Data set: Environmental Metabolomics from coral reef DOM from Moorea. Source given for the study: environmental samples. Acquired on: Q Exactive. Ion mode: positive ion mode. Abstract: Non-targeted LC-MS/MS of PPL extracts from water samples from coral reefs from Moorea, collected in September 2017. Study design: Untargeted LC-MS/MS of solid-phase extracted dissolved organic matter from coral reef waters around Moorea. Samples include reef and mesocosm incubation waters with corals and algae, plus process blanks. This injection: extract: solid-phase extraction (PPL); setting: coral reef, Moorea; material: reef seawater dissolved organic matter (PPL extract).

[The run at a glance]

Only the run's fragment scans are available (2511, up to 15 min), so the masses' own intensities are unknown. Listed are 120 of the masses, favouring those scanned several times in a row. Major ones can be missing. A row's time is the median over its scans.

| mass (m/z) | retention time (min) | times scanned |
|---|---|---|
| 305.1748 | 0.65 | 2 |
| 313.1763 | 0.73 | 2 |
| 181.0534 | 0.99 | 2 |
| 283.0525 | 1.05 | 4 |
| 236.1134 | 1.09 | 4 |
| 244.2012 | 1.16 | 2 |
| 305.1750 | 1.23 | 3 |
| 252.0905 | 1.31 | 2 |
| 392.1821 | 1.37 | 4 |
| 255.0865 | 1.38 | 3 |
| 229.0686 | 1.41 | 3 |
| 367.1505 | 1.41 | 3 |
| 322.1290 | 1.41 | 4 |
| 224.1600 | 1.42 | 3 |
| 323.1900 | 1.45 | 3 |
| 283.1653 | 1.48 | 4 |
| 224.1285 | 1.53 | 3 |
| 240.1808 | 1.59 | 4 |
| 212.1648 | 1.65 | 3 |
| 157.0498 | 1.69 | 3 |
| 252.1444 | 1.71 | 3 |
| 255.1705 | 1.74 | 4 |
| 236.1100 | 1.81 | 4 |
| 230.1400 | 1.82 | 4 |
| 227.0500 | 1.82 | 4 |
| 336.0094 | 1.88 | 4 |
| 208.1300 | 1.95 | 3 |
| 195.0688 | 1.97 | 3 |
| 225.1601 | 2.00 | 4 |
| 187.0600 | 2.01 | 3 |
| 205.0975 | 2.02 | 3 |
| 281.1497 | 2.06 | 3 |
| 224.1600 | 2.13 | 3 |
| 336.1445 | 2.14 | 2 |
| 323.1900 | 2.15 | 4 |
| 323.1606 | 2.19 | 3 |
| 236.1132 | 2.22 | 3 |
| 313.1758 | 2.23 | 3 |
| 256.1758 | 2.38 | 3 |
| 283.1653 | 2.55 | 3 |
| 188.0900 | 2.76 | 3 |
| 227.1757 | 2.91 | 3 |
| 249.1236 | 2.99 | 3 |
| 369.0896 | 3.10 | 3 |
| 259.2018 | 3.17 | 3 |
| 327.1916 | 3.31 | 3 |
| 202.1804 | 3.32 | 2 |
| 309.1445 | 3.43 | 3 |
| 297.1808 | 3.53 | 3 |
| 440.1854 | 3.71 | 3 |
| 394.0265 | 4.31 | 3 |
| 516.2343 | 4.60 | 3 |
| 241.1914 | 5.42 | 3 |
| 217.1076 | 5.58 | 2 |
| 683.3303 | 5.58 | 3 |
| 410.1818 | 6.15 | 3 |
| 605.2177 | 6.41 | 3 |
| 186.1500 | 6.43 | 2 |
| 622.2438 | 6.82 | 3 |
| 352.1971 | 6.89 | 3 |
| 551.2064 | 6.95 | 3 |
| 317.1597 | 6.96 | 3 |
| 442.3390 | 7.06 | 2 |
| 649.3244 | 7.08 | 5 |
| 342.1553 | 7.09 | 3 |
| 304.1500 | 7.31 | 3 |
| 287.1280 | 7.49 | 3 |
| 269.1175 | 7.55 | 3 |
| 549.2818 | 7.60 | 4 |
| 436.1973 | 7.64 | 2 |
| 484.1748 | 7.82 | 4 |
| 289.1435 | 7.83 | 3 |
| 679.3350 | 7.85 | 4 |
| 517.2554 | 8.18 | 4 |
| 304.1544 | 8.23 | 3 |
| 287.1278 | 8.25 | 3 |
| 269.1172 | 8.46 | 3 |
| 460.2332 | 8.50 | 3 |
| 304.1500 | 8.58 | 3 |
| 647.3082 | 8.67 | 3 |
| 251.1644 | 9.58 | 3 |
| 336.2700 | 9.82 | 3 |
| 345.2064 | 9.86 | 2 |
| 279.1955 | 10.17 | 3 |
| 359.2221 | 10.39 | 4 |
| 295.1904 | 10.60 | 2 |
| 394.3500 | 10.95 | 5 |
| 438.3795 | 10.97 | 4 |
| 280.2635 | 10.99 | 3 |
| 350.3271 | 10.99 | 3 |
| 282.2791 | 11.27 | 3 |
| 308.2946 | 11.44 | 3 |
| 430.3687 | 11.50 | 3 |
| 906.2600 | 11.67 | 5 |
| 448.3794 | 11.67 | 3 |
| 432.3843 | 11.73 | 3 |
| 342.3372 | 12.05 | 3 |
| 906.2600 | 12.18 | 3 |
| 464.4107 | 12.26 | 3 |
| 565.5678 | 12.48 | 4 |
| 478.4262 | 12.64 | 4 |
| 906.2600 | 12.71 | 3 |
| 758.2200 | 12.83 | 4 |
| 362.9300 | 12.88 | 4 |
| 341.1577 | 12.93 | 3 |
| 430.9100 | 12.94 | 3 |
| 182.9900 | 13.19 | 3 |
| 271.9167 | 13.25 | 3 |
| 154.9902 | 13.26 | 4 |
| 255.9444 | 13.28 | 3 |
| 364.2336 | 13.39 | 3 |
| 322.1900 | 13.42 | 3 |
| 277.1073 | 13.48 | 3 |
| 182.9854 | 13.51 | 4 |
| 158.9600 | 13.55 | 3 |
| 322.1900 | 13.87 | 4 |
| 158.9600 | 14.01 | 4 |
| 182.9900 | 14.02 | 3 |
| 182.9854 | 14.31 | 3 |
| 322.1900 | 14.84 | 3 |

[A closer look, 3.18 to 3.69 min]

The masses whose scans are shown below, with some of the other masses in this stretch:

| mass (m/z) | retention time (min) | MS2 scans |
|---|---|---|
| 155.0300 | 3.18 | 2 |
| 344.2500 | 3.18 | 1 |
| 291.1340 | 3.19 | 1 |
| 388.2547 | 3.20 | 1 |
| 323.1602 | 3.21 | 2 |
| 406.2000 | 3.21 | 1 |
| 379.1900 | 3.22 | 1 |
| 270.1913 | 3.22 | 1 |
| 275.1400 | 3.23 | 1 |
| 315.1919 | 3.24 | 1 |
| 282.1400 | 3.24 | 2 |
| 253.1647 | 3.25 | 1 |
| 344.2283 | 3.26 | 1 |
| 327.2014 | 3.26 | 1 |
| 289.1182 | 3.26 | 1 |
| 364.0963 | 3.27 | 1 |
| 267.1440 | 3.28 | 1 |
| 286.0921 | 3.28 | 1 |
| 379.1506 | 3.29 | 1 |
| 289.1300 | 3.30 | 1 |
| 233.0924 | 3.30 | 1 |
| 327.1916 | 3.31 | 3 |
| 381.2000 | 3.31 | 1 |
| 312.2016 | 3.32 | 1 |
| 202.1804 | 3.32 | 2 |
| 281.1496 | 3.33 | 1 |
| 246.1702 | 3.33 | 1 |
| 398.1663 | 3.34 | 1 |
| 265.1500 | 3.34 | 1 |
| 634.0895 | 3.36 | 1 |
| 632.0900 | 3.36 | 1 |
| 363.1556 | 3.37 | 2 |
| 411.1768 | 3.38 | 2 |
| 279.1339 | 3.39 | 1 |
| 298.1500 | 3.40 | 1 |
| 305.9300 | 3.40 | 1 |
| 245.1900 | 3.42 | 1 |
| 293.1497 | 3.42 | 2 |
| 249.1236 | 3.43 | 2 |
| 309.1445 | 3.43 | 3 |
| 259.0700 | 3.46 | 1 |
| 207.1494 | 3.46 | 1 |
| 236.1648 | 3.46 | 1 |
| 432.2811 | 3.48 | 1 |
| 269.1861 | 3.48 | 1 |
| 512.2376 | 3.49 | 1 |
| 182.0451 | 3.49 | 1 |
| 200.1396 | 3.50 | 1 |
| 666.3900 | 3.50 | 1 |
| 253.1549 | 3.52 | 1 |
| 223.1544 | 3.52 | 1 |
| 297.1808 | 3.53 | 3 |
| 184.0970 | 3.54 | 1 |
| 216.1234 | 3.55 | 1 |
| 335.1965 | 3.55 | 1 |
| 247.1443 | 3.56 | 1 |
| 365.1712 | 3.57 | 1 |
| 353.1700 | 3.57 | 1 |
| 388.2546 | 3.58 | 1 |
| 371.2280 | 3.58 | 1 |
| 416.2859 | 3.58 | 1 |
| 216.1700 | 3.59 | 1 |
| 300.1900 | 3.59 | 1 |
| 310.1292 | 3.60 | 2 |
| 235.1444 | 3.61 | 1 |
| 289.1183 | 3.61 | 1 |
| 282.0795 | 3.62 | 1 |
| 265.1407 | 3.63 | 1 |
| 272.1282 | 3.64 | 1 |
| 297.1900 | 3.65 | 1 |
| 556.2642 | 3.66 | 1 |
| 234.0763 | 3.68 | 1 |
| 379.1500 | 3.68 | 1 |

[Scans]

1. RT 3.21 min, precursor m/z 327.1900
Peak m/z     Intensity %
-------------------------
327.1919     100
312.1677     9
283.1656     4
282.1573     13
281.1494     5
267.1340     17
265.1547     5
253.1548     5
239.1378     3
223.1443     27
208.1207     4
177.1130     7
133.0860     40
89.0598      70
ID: Low-mass fragments fit 133.0860 C6H13O3+, 89.0598 C4H9O2+.

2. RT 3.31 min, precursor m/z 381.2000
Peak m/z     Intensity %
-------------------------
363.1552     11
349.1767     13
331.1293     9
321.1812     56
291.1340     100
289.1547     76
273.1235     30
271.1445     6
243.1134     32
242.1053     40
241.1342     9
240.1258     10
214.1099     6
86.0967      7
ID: Low-mass fragments fit 86.0967 C5H12N+. Formula candidates: C17H30N2NaO6+ 0.10.

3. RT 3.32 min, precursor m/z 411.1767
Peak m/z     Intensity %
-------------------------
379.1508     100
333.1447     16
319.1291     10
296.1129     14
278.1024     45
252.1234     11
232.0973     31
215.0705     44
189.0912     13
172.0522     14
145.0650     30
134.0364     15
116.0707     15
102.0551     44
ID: Neutral losses: CH4O to 379.1508. Formula candidates: C19H27N2O8+ 0.66. Top candidate: [M+H]+ of C19H26N2O8. If C19H27N2O8+: assigned product ions: 379.1508 C18H23N2O7+, 333.1447 C17H21N2O5+, 319.1291 C16H19N2O5+, 296.1129 C14H18NO6+, 278.1024 C14H16NO5+, 252.1234 C13H18NO4+, 232.0973 C13H14NO3+, 215.0705 C13H11O3+, 189.0912 C12H13O2+, 145.0650 C10H9O+, 116.0707 C5H10NO2+, 102.0551 C4H8NO2+.

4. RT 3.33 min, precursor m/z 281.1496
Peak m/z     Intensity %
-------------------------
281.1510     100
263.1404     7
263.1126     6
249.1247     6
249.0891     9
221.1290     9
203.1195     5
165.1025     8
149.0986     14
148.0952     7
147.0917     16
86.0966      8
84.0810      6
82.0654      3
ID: Best ion formula, uncertain: C14H21N2O4+. (p = 0.59).
Peaks: 281.1510 = C14H21N2O4+ (precursor); 263.1404 = C14H19N2O3+; 221.1290 = C12H17N2O2+; 165.1025 = C9H13N2O+; 147.0917 = C9H11N2+; 86.0966 = C5H12N+; 84.0810 = C5H10N+; 82.0654 = C5H8N+
Candidates for C14H20N2O4 [M+H]+, with the chance of each: CCCC(O)c1ccc(C(=O)NC(C)C(=O)OC)nc1 (in silico): 0.04; COC(=O)CNC(=O)c1ccc(CCCC(C)O)cn1 (in silico): 0.03; CCC(O)Cc1ccc(C(=O)NC(C)C(=O)OC)nc1 (in silico): 0.03; other: 0.90

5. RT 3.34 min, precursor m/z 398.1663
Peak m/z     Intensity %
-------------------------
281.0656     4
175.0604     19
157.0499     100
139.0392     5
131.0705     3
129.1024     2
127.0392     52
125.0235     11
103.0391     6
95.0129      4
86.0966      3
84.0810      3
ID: Low-mass fragments fit 157.0499 C7H9O4+, 139.0392 C7H7O3+, 127.0392 C6H7O3+, 125.0235 C6H5O3+, 103.0391 C4H7O3+.

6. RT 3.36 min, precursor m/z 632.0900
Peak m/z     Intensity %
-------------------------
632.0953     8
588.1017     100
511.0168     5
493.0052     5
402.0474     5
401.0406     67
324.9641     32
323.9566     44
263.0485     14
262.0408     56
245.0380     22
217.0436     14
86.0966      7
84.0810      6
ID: Neutral losses: CO2 to 588.1017. Low-mass fragments fit 86.0966 C5H12N+, 84.0810 C5H10N+.

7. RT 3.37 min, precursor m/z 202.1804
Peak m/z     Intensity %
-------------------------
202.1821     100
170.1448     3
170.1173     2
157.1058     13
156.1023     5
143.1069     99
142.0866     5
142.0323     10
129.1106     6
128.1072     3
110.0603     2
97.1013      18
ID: Neutral losses: C3H9N to 143.1069. Low-mass fragments fit 143.1069 C8H15O2+, 97.1013 C7H13+. Formula candidates: C11H24NO2+ 0.38.

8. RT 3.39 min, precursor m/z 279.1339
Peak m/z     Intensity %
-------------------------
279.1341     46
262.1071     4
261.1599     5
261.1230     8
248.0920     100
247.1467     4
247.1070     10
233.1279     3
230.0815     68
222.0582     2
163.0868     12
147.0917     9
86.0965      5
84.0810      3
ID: The ion is C14H19N2O4+. (p = 0.96).
Peaks: 279.1341 = C14H19N2O4+ (precursor); 262.1071 = C14H16NO4+; 261.1230 = C14H17N2O3+; 248.0920 = C13H14NO4+; 230.0815 = C13H12NO3+; 163.0868 = C9H11N2O+; 147.0917 = C9H11N2+; 86.0965 = C5H12N+

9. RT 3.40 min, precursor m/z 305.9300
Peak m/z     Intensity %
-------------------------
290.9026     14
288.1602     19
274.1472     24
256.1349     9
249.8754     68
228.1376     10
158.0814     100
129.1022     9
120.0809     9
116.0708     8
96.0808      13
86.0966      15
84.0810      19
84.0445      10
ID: Low-mass fragments fit 96.0808 C6H10N+, 86.0966 C5H12N+, 84.0810 C5H10N+, 84.0445 C4H6NO+.

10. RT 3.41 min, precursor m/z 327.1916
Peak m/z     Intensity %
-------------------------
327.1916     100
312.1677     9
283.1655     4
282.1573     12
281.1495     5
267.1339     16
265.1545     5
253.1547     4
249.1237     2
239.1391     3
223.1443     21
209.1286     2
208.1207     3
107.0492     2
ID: Best ion formula, uncertain: C16H27N2O5+. (p = 0.62).
Peaks: 327.1916 = C16H27N2O5+ (precursor); 312.1677 = C15H24N2O5+•; 283.1655 = C14H23N2O4+; 282.1573 = C14H22N2O4+•; 281.1495 = C14H21N2O4+; 267.1339 = C13H19N2O4+; 265.1545 = C14H21N2O3+; 253.1547 = C13H21N2O3+; 249.1237 = C13H17N2O3+; 239.1391 = C12H19N2O3+; 223.1443 = C12H19N2O2+; 209.1286 = C11H17N2O2+; 208.1207 = C11H16N2O2+•; 107.0492 = C7H7O+

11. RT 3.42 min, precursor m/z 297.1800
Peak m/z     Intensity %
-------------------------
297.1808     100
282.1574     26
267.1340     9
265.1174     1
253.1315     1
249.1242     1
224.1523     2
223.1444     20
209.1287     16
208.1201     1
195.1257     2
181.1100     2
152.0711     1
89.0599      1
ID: Formula candidates: C15H25N2O4+ 0.16.

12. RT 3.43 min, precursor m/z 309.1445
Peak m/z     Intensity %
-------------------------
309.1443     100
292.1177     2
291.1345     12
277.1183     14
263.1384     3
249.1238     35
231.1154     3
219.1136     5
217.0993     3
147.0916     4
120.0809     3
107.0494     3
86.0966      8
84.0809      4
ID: C15H21N2O5+; most likely C15H20N2O5 as [M+H]+. No structure assigned. (p = 0.83).
Peaks: 309.1443 = C15H21N2O5+ (precursor); 292.1177 = C15H18NO5+; 291.1345 = C15H19N2O4+; 277.1183 = C14H17N2O4+; 263.1384 = C14H19N2O3+; 249.1238 = C13H17N2O3+; 219.1136 = C12H15N2O2+; 147.0916 = C9H11N2+; 120.0809 = C8H10N+; 107.0494 = C7H7O+; 86.0966 = C5H12N+; 84.0809 = C5H10N+

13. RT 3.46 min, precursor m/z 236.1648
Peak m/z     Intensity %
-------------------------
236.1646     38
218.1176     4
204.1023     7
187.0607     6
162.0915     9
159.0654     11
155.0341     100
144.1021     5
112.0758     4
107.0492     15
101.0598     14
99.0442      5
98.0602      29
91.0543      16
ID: Best ion formula, uncertain: C14H22NO2+.

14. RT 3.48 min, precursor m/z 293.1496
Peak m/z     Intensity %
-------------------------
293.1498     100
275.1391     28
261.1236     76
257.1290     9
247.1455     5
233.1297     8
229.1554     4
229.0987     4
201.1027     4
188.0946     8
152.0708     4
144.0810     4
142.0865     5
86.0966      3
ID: The ion is C15H21N2O4+. (p = 0.99).
Peaks: 293.1498 = C15H21N2O4+ (precursor); 275.1391 = C15H19N2O3+; 261.1236 = C14H17N2O3+; 257.1290 = C15H17N2O2+; 233.1297 = C13H17N2O2+; 201.1027 = C12H13N2O+; 188.0946 = C11H12N2O+•; 152.0708 = C8H10NO2+; 144.0810 = C10H10N+; 142.0865 = C7H12NO2+; 86.0966 = C5H12N+

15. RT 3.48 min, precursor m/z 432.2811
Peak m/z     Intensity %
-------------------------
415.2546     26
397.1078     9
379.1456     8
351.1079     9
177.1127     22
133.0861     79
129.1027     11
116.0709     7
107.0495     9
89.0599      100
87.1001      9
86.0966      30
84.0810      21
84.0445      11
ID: Best ion formula, uncertain: C18H42NO10+. (p = 0.71).
Peaks: 415.2546 = C18H39O10+; 177.1127 = C8H17O4+; 133.0861 = C6H13O3+; 116.0709 = C5H10NO2+; 107.0495 = C7H7O+; 89.0599 = C4H9O2+; 86.0966 = C5H12N+; 84.0810 = C5H10N+; 84.0445 = C4H6NO+

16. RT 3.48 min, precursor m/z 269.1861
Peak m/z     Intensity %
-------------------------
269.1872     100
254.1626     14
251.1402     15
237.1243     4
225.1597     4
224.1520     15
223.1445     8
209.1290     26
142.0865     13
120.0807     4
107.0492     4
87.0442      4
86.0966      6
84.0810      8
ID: Best ion formula, uncertain: C14H25N2O3+. (p = 0.72).
Peaks: 269.1872 = C14H25N2O3+ (precursor); 254.1626 = C13H22N2O3+•; 225.1597 = C12H21N2O2+; 224.1520 = C12H20N2O2+•; 223.1445 = C12H19N2O2+; 209.1290 = C11H17N2O2+; 142.0865 = C7H12NO2+; 120.0807 = C8H10N+; 107.0492 = C7H7O+; 87.0442 = C4H7O2+; 86.0966 = C5H12N+; 84.0810 = C5H10N+

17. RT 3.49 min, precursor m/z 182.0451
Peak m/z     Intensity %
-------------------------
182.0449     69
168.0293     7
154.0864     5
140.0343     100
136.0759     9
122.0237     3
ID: The ion is C8H8NO4+. (p = 0.99). Likely class: Pyridines and derivatives.
Peaks: 182.0449 = C8H8NO4+ (precursor); 168.0293 = C7H6NO4+; 140.0343 = C6H6NO3+

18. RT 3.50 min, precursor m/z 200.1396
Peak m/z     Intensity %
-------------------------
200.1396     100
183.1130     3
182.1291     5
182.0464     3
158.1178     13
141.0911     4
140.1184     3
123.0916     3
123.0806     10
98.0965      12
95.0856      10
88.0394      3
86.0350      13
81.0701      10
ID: C9H18N3O2+; most likely C9H17N3O2 as [M+H]+. No structure assigned. (p = 0.94).
Peaks: 200.1396 = C9H18N3O2+ (precursor); 183.1130 = C9H15N2O2+; 182.1291 = C9H16N3O+; 158.1178 = C8H16NO2+; 141.0911 = C8H13O2+; 140.1184 = C7H14N3+; 123.0916 = C7H11N2+; 123.0806 = C8H11O+; 98.0965 = C6H12N+; 95.0856 = C7H11+; 81.0701 = C6H9+

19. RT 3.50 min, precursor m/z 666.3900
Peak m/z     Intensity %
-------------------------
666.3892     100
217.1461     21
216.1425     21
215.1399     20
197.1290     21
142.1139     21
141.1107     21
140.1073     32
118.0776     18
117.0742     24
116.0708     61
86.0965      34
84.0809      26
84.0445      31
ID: Low-mass fragments fit 140.1073 C8H14NO+, 116.0708 C5H10NO2+, 86.0965 C5H12N+, 84.0809 C5H10N+, 84.0445 C4H6NO+.

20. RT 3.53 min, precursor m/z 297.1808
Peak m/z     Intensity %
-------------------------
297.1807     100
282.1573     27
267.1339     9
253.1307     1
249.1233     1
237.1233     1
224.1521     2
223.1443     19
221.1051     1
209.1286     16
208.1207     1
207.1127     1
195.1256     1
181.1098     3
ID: Best ion formula, uncertain: C15H25N2O4+. This ion alone may not settle the call. (p = 0.57).
Peaks: 297.1807 = C15H25N2O4+ (precursor); 282.1573 = C14H22N2O4+•; 267.1339 = C13H19N2O4+; 223.1443 = C12H19N2O2+; 209.1286 = C11H17N2O2+

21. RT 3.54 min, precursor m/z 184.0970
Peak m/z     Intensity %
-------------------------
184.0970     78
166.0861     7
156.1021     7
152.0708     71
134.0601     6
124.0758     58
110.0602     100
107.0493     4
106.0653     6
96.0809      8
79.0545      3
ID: The ion is C9H14NO3+. (p = 1.00).
Peaks: 184.0970 = C9H14NO3+ (precursor); 166.0861 = C9H12NO2+; 156.1021 = C8H14NO2+; 152.0708 = C8H10NO2+; 134.0601 = C8H8NO+; 124.0758 = C7H10NO+; 110.0602 = C6H8NO+; 106.0653 = C7H8N+; 96.0809 = C6H10N+

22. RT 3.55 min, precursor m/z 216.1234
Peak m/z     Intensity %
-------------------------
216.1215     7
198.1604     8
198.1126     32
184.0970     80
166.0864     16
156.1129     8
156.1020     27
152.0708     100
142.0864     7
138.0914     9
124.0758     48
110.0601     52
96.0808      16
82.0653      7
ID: C10H18NO4+; most likely C10H17NO4 as [M+H]+. No structure assigned. (p = 0.92).
Peaks: 216.1215 = C10H18NO4+ (precursor); 198.1126 = C10H16NO3+; 184.0970 = C9H14NO3+; 166.0864 = C9H12NO2+; 156.1020 = C8H14NO2+; 152.0708 = C8H10NO2+; 142.0864 = C7H12NO2+; 138.0914 = C8H12NO+; 124.0758 = C7H10NO+; 110.0601 = C6H8NO+; 96.0808 = C6H10N+; 82.0653 = C5H8N+

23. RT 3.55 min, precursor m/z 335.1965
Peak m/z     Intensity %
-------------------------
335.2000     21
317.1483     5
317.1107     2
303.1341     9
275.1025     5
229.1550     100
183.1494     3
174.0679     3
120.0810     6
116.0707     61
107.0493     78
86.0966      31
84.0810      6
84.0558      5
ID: C18H27N2O4+; most likely C18H26N2O4 as [M+H]+. No structure assigned. (p = 0.91). Likely class: Carboxylic acids and derivatives.
Peaks: 335.2000 = C18H27N2O4+ (precursor); 229.1550 = C11H21N2O3+; 120.0810 = C8H10N+; 116.0707 = C5H10NO2+; 107.0493 = C7H7O+; 86.0966 = C5H12N+; 84.0810 = C5H10N+

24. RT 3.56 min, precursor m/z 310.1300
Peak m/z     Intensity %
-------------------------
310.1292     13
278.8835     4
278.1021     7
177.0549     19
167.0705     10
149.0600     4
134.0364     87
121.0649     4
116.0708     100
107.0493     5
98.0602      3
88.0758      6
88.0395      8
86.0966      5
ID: C15H20NO6+; most likely C15H19NO6 as [M+H]+. No structure assigned. (p = 0.91).
Peaks: 310.1292 = C15H20NO6+ (precursor); 278.1021 = C14H16NO5+; 177.0549 = C10H9O3+; 167.0705 = C9H11O3+; 149.0600 = C9H9O2+; 134.0364 = C8H6O2+•; 121.0649 = C8H9O+; 116.0708 = C5H10NO2+; 107.0493 = C7H7O+; 88.0758 = C4H10NO+; 88.0395 = C3H6NO2+; 86.0966 = C5H12N+

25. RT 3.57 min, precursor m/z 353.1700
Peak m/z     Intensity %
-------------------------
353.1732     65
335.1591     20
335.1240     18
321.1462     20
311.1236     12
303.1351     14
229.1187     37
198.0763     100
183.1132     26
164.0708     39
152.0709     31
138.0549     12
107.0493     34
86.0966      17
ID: Best ion formula, uncertain: C17H25N2O6+. A better scan would help confirm this. (p = 0.78).
Peaks: 353.1732 = C17H25N2O6+ (precursor); 321.1462 = C16H21N2O5+; 311.1236 = C14H19N2O6+; 303.1351 = C16H19N2O4+; 229.1187 = C10H17N2O4+; 198.0763 = C9H12NO4+; 183.1132 = C9H15N2O2+; 164.0708 = C9H10NO2+; 152.0709 = C8H10NO2+; 138.0549 = C7H8NO2+; 107.0493 = C7H7O+; 86.0966 = C5H12N+

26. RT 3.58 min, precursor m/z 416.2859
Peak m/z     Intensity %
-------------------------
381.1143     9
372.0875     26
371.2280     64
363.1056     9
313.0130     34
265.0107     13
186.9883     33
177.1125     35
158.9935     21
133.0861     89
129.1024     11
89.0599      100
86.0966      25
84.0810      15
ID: The ion is C18H42NO9+. (p = 0.97). Likely class: Organooxygen compounds.
Peaks: 371.2280 = C16H35O9+; 177.1125 = C8H17O4+; 133.0861 = C6H13O3+; 89.0599 = C4H9O2+

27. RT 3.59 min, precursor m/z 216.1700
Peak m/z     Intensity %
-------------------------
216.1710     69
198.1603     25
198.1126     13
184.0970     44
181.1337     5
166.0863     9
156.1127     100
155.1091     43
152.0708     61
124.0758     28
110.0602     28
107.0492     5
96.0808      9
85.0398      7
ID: Neutral losses: H2O to 198.1603. Low-mass fragments fit 96.0808 C6H10N+, 85.0398 C3H5N2O+.

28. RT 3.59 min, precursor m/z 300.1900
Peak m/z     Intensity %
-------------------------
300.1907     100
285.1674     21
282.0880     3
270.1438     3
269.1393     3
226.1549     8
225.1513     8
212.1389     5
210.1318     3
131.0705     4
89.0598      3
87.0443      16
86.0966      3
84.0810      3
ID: Low-mass fragments fit 131.0705 C6H11O3+, 89.0598 C4H9O2+, 87.0443 C4H7O2+, 86.0966 C5H12N+, 84.0810 C5H10N+.

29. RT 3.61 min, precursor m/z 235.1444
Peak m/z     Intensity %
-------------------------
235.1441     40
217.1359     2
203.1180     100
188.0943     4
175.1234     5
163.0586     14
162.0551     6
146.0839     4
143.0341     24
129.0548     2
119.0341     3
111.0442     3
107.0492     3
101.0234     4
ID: Best ion formula, uncertain: C13H19N2O2+. (p = 0.55).
Peaks: 235.1441 = C13H19N2O2+ (precursor); 203.1180 = C12H15N2O+; 175.1234 = C11H15N2+; 162.0551 = C9H8NO2+

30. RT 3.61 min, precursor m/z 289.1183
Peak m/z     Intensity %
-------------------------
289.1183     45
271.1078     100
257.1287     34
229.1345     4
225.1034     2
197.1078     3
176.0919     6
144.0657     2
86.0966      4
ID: C15H17N2O4+; most likely C15H16N2O4 as [M+H]+. No structure assigned. (p = 0.89).
Peaks: 289.1183 = C15H17N2O4+ (precursor); 271.1078 = C15H15N2O3+

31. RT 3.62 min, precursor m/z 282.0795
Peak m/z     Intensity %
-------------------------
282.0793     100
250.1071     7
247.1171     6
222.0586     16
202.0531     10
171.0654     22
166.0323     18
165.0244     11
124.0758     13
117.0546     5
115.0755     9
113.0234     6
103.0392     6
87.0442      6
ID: Neutral losses: C2H4O2 to 222.0586. Formula candidates: C13H16NO4S+ 0.73. Top candidate: [M+H]+ of C13H15NO4S. If C13H16NO4S+: fragments: 250.1071 C13H16NO4+, 222.0586 C11H12NO2S+, 202.0531 C8H12NO3S+, 171.0654 C8H11O4+, 166.0323 C8H8NOS+, 124.0758 C7H10NO+, 117.0546 C5H9O3+, 115.0755 C6H11O2+, 113.0234 C5H5O3+, 103.0392 C4H7O3+, 87.0442 C4H7O2+.

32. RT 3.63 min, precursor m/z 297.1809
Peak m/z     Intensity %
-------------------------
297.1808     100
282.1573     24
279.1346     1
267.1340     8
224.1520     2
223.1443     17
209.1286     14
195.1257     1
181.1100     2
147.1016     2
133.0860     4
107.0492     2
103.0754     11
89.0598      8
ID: Formula candidates: C15H25N2O4+ 0.63. Top candidate: [M+H]+ of C15H24N2O4. If C15H25N2O4+: fragments: 267.1340 C13H19N2O4+, 223.1443 C12H19N2O2+, 209.1286 C11H17N2O2+, 147.1016 C7H15O3+, 107.0492 C7H7O+, 103.0754 C5H11O2+.

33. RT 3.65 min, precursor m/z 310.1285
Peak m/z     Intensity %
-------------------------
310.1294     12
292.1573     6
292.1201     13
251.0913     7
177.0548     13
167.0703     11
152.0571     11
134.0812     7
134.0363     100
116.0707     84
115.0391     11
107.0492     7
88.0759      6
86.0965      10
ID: C15H20NO6+; most likely C15H19NO6 as [M+H]+. No structure assigned. (p = 0.89).
Peaks: 310.1294 = C15H20NO6+ (precursor); 251.0913 = C13H15O5+; 177.0548 = C10H9O3+; 167.0703 = C9H11O3+; 134.0812 = C5H12NO3+; 134.0363 = C8H6O2+•; 116.0707 = C5H10NO2+; 115.0391 = C5H7O3+; 107.0492 = C7H7O+; 88.0759 = C4H10NO+; 86.0965 = C5H12N+

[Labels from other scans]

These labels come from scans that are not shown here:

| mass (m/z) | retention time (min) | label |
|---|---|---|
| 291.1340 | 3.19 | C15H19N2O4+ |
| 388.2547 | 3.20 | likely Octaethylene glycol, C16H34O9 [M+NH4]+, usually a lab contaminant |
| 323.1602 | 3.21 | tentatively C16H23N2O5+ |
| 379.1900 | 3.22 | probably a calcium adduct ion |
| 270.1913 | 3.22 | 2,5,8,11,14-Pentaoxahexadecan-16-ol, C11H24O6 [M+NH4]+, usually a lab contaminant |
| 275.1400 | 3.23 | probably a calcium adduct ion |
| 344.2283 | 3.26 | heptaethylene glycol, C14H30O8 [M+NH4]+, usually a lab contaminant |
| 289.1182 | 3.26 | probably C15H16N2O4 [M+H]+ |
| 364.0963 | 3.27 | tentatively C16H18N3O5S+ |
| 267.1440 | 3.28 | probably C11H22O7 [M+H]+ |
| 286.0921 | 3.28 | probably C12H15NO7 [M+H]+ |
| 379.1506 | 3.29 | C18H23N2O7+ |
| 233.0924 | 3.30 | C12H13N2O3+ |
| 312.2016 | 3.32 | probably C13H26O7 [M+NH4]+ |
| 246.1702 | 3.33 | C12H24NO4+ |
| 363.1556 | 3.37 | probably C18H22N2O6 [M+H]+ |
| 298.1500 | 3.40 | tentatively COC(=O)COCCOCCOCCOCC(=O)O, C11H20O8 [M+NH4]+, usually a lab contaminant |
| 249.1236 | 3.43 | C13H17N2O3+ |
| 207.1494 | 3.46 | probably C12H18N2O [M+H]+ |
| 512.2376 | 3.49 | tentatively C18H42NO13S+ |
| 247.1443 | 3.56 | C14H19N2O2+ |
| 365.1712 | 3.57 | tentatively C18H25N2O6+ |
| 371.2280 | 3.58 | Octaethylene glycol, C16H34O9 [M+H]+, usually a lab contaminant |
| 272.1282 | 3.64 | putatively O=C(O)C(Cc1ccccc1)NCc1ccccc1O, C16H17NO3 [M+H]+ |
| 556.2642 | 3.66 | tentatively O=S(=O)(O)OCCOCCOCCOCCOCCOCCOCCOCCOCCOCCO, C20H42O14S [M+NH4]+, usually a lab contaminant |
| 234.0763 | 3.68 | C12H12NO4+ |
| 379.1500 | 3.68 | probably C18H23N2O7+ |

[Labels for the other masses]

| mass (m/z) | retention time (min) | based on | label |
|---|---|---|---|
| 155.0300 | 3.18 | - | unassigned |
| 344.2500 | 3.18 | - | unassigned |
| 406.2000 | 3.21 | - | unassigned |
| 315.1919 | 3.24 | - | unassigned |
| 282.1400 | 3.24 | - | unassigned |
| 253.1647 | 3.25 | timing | probably [M+H]+ of the molecule that gives 270.1913 (2,5,8,11,14-Pentaoxahexadecan-16-ol), usually a lab contaminant |
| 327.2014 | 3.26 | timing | probably [M+H]+ of the molecule that gives 344.2283 (heptaethylene glycol), usually a lab contaminant |
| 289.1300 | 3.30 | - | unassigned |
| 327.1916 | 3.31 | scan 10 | tentatively C16H27N2O5+ |
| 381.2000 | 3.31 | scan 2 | unassigned |
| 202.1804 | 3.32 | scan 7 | unassigned |
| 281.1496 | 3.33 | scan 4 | tentatively C14H21N2O4+ |
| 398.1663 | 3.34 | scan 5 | unassigned |
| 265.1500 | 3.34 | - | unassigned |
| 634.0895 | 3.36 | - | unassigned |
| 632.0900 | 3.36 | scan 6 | unassigned |
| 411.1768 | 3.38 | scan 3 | unassigned |
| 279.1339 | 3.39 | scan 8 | C14H19N2O4+ |
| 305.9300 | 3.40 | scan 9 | unassigned |
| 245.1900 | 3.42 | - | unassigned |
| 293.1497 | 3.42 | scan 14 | C15H21N2O4+ |
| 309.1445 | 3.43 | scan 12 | probably C15H20N2O5 [M+H]+ |
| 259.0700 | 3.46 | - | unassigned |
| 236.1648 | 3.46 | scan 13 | tentatively C14H22NO2+ |
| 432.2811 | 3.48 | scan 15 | tentatively C18H42NO10+ |
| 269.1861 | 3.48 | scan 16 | tentatively C14H25N2O3+ |
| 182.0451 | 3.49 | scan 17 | C8H8NO4+ |
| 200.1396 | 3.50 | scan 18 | probably C9H17N3O2 [M+H]+ |
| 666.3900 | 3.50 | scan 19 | unassigned |
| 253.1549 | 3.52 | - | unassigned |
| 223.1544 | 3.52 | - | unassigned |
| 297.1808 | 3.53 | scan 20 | tentatively C15H25N2O4+ |
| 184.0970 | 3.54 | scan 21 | C9H14NO3+ |
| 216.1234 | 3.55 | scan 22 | probably C10H17NO4 [M+H]+ |
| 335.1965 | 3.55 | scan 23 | probably C18H26N2O4 [M+H]+ |
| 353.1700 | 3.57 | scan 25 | tentatively C17H25N2O6+ |
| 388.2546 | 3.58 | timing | probably [M+NH4]+ of the molecule that gives 371.2280 (Octaethylene glycol), usually a lab contaminant |
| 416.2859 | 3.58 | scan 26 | C18H42NO9+, in a PEG-type series, so probably a contaminant |
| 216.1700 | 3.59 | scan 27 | unassigned |
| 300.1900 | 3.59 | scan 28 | unassigned |
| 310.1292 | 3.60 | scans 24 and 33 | probably C15H19NO6 [M+H]+ |
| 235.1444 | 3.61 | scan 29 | tentatively C13H19N2O2+ |
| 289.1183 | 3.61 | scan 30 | probably C15H16N2O4 [M+H]+ |
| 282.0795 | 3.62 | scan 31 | unassigned |
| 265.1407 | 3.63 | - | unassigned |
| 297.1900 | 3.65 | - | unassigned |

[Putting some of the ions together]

- At 3.22 min, 2 masses probably come from one molecule, 2,5,8,11,14-Pentaoxahexadecan-16-ol (C11H24O6), usually a lab contaminant: 270.1913 [M+NH4]+ and 253.1647 [M+H]+.
- At 3.26 min, 2 masses probably come from one molecule, heptaethylene glycol (C14H30O8), usually a lab contaminant: 344.2283 [M+NH4]+ and 327.2014 [M+H]+.
- At 3.58 min, 2 masses probably come from one molecule, Octaethylene glycol (C16H34O9), usually a lab contaminant: 371.2280 [M+H]+ and 388.2546 [M+NH4]+.